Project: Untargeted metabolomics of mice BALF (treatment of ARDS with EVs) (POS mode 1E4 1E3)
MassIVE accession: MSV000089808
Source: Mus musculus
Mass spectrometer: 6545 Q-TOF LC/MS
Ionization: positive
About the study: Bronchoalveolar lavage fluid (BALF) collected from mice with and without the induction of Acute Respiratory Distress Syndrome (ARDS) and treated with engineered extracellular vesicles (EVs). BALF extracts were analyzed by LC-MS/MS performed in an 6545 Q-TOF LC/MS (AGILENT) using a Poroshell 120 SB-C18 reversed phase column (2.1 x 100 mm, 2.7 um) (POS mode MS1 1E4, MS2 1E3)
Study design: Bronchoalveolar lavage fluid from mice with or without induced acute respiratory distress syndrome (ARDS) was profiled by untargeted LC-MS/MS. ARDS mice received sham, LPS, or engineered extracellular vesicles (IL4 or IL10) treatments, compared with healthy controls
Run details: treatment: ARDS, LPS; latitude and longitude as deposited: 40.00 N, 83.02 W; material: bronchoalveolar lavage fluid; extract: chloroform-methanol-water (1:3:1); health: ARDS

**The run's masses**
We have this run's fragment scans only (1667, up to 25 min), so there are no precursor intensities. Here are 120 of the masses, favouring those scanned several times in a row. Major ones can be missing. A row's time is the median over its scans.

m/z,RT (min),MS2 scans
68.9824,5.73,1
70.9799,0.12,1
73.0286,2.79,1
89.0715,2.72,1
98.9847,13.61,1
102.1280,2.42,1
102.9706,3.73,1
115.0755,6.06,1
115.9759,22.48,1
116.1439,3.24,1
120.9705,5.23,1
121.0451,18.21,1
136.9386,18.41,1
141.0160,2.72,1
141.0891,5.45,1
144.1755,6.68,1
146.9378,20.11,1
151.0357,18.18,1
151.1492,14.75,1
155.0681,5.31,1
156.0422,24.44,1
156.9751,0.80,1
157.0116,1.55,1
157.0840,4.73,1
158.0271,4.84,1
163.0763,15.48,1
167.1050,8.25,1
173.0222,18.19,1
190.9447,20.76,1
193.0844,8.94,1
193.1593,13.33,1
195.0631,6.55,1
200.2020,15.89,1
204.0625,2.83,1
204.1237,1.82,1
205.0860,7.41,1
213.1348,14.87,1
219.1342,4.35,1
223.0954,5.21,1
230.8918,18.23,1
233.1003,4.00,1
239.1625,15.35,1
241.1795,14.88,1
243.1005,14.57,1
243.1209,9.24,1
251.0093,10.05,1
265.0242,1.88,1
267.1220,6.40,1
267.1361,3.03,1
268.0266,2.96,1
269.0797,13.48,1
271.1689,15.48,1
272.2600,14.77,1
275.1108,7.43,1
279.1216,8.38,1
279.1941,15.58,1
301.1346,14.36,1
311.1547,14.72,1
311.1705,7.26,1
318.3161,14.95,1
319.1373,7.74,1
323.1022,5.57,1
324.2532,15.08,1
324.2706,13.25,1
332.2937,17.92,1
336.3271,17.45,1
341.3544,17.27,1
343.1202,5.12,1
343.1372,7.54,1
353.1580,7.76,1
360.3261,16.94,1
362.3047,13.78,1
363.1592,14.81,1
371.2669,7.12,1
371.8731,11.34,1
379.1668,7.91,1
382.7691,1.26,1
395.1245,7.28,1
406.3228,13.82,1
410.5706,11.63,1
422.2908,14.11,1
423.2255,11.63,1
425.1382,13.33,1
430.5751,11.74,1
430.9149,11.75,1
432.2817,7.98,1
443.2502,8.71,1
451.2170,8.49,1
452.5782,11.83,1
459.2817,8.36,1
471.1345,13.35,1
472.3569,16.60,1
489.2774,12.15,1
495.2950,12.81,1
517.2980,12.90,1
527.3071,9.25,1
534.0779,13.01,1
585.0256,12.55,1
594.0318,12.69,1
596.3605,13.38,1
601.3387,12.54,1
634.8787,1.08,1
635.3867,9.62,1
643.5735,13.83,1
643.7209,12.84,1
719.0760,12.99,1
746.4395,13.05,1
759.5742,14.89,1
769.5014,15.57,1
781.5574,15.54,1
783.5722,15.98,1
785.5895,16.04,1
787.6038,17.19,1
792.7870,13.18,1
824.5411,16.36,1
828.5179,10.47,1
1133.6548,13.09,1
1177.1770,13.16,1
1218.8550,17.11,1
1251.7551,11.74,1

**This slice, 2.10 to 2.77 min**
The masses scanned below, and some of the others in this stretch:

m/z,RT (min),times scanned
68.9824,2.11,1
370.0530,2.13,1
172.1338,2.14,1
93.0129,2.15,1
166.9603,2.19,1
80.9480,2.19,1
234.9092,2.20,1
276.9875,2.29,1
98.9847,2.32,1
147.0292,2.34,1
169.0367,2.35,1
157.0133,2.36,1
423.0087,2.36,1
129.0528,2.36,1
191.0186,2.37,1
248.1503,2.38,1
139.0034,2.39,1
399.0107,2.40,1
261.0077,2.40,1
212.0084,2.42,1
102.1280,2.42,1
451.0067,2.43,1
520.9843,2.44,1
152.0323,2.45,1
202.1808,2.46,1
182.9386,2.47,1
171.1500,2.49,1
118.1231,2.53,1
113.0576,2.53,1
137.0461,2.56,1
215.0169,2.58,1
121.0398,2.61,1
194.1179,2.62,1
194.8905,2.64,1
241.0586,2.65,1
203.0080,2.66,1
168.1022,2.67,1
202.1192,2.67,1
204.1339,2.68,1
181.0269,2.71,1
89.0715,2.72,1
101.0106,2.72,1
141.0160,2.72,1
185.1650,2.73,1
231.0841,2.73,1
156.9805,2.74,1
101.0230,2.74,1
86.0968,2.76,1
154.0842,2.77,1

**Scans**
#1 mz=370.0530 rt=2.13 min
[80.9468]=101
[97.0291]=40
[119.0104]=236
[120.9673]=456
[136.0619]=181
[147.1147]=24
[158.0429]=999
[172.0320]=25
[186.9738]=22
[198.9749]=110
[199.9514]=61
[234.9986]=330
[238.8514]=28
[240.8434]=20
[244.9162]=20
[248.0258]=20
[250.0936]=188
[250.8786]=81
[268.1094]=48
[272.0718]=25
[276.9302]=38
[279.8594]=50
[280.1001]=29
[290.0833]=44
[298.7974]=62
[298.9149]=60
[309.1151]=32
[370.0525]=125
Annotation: Tentatively adenosine 5'-monophosphate, Nc1ncnc2c1ncn2C1OC(COP(=O)(O)O)C(O)C1O (C10H14N5O7P, [M+Na]+). Confidence 0.68. Class: Purine nucleotides.
Fragment ions:
370.0525 C10H14N5NaO7P+ precursor
198.9749 C2H4N2O7P+
158.0429 C4H9NNaO4+
136.0619 C5H6N5+
119.0104 C5H4NaO2+
97.0291 C5H5O2+
Structure candidates for C10H14N5O7P [M+Na]+, most likely first:
0.68 adenosine 5'-monophosphate, Nc1ncnc2c1ncn2C1OC(COP(=O)(O)O)C(O)C1O
0.03 3'-AMP, Nc1ncnc2c1ncn2C1OC(CO)C(OP(=O)(O)O)C1O
0.29 none of these

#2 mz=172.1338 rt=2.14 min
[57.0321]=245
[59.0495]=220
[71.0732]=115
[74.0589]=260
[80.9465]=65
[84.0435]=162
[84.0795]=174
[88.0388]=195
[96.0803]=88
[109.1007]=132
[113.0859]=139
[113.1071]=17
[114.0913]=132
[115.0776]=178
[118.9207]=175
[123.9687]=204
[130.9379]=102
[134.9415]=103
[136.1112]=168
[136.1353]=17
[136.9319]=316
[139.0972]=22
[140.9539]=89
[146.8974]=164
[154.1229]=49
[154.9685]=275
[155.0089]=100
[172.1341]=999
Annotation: Composition C9H18NO2+; not identified further.

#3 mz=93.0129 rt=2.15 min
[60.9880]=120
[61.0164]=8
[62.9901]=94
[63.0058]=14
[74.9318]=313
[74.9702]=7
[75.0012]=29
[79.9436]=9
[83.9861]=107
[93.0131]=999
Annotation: Likely inorganic or metal-containing ion. Confidence 0.80.

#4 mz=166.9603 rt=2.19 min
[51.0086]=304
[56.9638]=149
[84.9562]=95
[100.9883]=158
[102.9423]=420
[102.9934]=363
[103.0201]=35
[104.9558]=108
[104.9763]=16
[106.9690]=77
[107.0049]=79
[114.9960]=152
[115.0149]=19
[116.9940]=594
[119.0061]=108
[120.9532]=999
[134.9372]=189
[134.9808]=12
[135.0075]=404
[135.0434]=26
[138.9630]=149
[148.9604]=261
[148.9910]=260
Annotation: Likely inorganic or metal-containing ion. This scan alone may not settle the call. Confidence 0.78.

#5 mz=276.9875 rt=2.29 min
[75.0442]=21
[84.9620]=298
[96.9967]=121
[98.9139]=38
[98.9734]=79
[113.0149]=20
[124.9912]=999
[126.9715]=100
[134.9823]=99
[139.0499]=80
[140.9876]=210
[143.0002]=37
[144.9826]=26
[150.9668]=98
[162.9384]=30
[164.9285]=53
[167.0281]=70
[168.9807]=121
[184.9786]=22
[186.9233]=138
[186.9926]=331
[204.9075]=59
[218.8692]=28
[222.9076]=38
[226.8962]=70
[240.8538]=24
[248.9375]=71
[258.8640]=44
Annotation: Likely inorganic or metal-containing ion. Confidence 0.80.

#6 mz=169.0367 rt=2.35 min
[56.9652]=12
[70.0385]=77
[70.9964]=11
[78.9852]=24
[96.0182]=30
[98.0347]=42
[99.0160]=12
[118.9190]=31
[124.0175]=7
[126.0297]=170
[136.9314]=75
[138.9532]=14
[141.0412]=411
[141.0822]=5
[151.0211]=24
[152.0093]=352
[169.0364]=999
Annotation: Level 2: Uric acid | C5H4N4O3 | [M+H]+ | O=c1[nH]c(=O)c2[nH]c(=O)[nH]c2[nH]1.
Fragment ions:
169.0364 C5H5N4O3+ precursor
141.0412 C4H5N4O2+ (loss of CO)
126.0297 C4H4N3O2+ (loss of HNCO)
98.0347 C3H4N3O+ (loss of C2HNO2)

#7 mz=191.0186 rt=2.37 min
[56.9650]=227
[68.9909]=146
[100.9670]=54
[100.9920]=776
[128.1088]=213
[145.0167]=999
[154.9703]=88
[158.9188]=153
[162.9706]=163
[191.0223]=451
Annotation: Elutes with scan 6, and together they fit one molecule, C5H4N4O3, as [M+H]+ there and [M+Na]+ here. So this ion is probably C5H4N4NaO3+.

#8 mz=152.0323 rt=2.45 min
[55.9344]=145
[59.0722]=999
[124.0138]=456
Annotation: Best ion formula, uncertain: C5H7NNaO3+.

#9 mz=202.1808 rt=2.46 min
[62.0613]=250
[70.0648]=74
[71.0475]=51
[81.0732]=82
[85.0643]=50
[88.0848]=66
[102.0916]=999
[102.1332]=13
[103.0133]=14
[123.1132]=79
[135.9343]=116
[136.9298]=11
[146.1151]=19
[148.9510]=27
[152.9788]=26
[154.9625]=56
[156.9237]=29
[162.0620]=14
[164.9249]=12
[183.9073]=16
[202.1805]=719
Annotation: Tentatively 4-Hydroxy-1-(2-hydroxyethyl)-2,2,6,6-tetramethylpiperidine, CC1(C)CC(O)CC(C)(C)N1CCO (C11H23NO2, [M+H]+). Confidence 0.68. Class: Piperidines. This scan alone may not settle the call.
Fragment ions:
202.1805 C11H24NO2+ precursor
102.0916 C5H12NO+
85.0643 C5H9O+
70.0648 C4H8N+
Structure candidates for C11H23NO2 [M+H]+, most likely first:
0.68 4-Hydroxy-1-(2-hydroxyethyl)-2,2,6,6-tetramethylpiperidine, CC1(C)CC(O)CC(C)(C)N1CCO
0.06 1-(2-hydroxyethyl)-2,2,5,5-tetramethylpiperidin-4-ol, CC1(C)CN(CCO)C(C)(C)CC1O
0.04 1-(2-hydroxyethyl)-2,2,5,6-tetramethylpiperidin-4-ol, CC1C(O)CC(C)(C)N(CCO)C1C
0.22 none of these

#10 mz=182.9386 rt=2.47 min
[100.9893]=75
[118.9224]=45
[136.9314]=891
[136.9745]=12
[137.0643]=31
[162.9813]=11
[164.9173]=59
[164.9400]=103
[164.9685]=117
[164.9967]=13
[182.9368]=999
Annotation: Likely inorganic or metal-containing ion. Confidence 0.80.

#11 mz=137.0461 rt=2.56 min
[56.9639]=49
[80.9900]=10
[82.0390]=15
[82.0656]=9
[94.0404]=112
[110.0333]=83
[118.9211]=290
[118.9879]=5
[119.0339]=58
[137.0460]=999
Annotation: Best ion formula, uncertain: C5H5N4O+. This spectrum alone may not be enough to confirm it.

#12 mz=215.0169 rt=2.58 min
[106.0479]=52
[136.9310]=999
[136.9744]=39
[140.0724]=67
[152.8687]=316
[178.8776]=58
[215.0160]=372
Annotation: Likely inorganic or metal-containing ion. Confidence 0.65.

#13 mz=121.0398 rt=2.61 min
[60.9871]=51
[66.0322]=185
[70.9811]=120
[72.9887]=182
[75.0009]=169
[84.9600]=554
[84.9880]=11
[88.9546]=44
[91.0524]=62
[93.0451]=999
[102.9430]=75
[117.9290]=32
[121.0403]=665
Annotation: Composition C6H5N2O+; not identified further.

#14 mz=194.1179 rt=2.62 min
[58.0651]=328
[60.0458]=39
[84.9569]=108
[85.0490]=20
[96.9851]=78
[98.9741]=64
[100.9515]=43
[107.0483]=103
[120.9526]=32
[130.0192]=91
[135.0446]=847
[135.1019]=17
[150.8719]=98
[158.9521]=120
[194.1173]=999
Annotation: Composition C11H16NO2+; not identified further. This scan alone may not settle the call. Confidence 0.98.
Fragment ions:
194.1173 C11H16NO2+ precursor
135.0446 C8H7O2+ (loss of C3H9N)
58.0651 C3H8N+
Structure candidates for C11H16NO2 [M]+, most likely first:
0.47 (4-carboxyphenyl)methyl-trimethylazanium, C[N+](C)(C)Cc1ccc(C(=O)O)cc1
0.04 (3-carboxyphenyl)methyl-trimethylazanium, C[N+](C)(C)Cc1cccc(C(=O)O)c1
0.49 none of these

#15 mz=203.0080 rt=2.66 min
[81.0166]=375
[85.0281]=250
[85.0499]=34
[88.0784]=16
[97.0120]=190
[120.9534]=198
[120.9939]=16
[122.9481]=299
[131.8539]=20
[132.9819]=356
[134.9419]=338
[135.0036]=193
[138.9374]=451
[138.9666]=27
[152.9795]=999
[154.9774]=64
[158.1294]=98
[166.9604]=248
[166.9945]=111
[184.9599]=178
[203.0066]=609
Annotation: Likely inorganic or metal-containing ion. Confidence 0.65.

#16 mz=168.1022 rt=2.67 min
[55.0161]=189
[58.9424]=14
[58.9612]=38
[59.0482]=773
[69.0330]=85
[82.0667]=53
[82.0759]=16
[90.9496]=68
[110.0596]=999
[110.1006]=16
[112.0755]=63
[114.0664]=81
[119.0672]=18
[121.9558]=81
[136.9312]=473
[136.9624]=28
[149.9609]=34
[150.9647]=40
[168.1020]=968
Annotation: Composition C9H14NO2+; not identified further. This scan alone may not settle the call.

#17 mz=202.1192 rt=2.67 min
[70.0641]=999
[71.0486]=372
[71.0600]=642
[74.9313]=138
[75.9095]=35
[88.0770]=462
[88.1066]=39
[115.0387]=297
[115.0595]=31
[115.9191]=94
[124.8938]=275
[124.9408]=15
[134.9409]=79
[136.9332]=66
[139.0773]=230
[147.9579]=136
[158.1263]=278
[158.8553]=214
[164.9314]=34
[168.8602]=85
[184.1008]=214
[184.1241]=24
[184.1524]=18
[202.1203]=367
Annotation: Composition C8H16N3O3+; not identified further. This scan alone may not settle the call.

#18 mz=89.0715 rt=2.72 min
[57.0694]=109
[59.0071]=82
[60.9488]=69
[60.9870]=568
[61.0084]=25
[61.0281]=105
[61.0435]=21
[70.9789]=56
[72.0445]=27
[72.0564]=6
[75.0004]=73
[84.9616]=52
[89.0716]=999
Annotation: Best ion formula, uncertain: C3H9N2O+. This scan alone may not settle the call.

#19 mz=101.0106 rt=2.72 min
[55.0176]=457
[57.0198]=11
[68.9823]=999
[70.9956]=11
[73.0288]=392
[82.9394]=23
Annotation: Likely inorganic or metal-containing ion. Confidence 0.80.

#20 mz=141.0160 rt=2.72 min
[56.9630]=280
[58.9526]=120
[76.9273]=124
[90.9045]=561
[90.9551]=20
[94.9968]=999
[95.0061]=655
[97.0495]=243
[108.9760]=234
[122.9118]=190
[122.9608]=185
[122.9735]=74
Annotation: Likely inorganic or metal-containing ion. Confidence 0.65.

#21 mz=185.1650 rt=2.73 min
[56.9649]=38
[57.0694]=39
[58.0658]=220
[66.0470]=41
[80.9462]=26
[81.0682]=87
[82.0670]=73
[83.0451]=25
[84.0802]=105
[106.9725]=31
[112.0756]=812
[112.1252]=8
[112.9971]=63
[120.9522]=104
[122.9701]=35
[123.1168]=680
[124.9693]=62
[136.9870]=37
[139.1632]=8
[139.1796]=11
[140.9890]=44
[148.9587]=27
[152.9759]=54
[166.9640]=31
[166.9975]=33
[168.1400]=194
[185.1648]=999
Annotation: Composition C10H21N2O+; not identified further. This scan alone may not settle the call. Confidence 0.98.
Fragment ions:
185.1648 C10H21N2O+ precursor
123.1168 C9H15+ (loss of CH6N2O)
112.0756 C6H10NO+ (loss of C4H11N)
84.0802 C5H10N+
58.0658 C3H8N+
57.0694 C4H9+

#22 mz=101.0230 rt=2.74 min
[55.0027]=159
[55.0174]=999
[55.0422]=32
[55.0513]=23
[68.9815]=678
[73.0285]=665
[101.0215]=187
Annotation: Composition C4H5O3+; not identified further. Confidence 1.00.
Fragment ions:
73.0285 C3H5O2+ (loss of CO)
55.0174 C3H3O+ (loss of CH2O2)

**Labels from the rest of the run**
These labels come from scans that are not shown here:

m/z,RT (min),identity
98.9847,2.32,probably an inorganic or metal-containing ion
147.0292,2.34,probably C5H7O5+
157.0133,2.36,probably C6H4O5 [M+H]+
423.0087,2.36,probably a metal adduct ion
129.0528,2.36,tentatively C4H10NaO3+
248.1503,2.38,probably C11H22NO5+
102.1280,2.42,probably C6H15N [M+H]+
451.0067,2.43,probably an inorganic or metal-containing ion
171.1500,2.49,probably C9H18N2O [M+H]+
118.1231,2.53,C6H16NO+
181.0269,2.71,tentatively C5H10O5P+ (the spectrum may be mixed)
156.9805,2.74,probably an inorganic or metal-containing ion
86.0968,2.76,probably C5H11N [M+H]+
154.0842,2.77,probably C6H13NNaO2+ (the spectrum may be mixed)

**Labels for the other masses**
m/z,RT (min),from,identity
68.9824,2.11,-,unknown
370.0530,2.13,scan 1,"tentatively adenosine 5'-monophosphate, C10H14N5O7P [M+Na]+"
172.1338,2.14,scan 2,probably C9H18NO2+
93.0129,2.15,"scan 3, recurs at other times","probably an inorganic or metal-containing ion (perhaps background, or a peak's tail)"
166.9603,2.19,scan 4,probably an inorganic or metal-containing ion
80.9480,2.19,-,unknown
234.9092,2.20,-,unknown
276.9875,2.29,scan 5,probably an inorganic or metal-containing ion
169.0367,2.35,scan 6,"putatively Uric acid, C5H4N4O3 [M+H]+"
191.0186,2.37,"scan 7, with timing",probably [M+Na]+ of the molecule that gives 169.0367 (putatively Uric acid)
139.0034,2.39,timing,probably [M+H-H2O]+ of the molecule that gives 157.0133 (C6H4O5)
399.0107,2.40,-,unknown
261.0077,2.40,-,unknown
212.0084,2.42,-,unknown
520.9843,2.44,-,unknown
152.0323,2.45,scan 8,tentatively C5H7NNaO3+
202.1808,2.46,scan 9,"tentatively 4-Hydroxy-1-(2-hydroxyethyl)-2,2,6,6-tetramethylpiperidine, C11H23NO2 [M+H]+, usually a lab contaminant"
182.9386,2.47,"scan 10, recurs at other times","probably an inorganic or metal-containing ion (perhaps background, or a peak's tail)"
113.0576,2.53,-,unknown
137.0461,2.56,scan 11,tentatively C5H5N4O+
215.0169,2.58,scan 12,probably an inorganic or metal-containing ion
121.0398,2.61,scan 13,probably C6H5N2O+
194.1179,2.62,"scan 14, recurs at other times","probably C11H16NO2+ (perhaps background, or a peak's tail)"
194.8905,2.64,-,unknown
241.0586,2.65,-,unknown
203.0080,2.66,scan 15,probably an inorganic or metal-containing ion
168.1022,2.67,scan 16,probably C9H14NO2+
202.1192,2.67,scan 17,probably C8H16N3O3+
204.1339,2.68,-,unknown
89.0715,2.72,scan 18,tentatively C3H9N2O+
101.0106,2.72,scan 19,probably an inorganic or metal-containing ion
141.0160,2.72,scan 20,probably an inorganic or metal-containing ion
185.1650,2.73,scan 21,probably C10H21N2O+
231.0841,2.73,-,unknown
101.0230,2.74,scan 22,C4H5O3+

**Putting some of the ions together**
- At 2.35 min, 2 masses probably come from one molecule, putatively Uric acid (C5H4N4O3): 169.0367 [M+H]+ and 191.0186 [M+Na]+.
- At 2.36 min, 2 masses probably come from one molecule, C6H4O5: 157.0133 [M+H]+ and 139.0034 [M+H-H2O]+.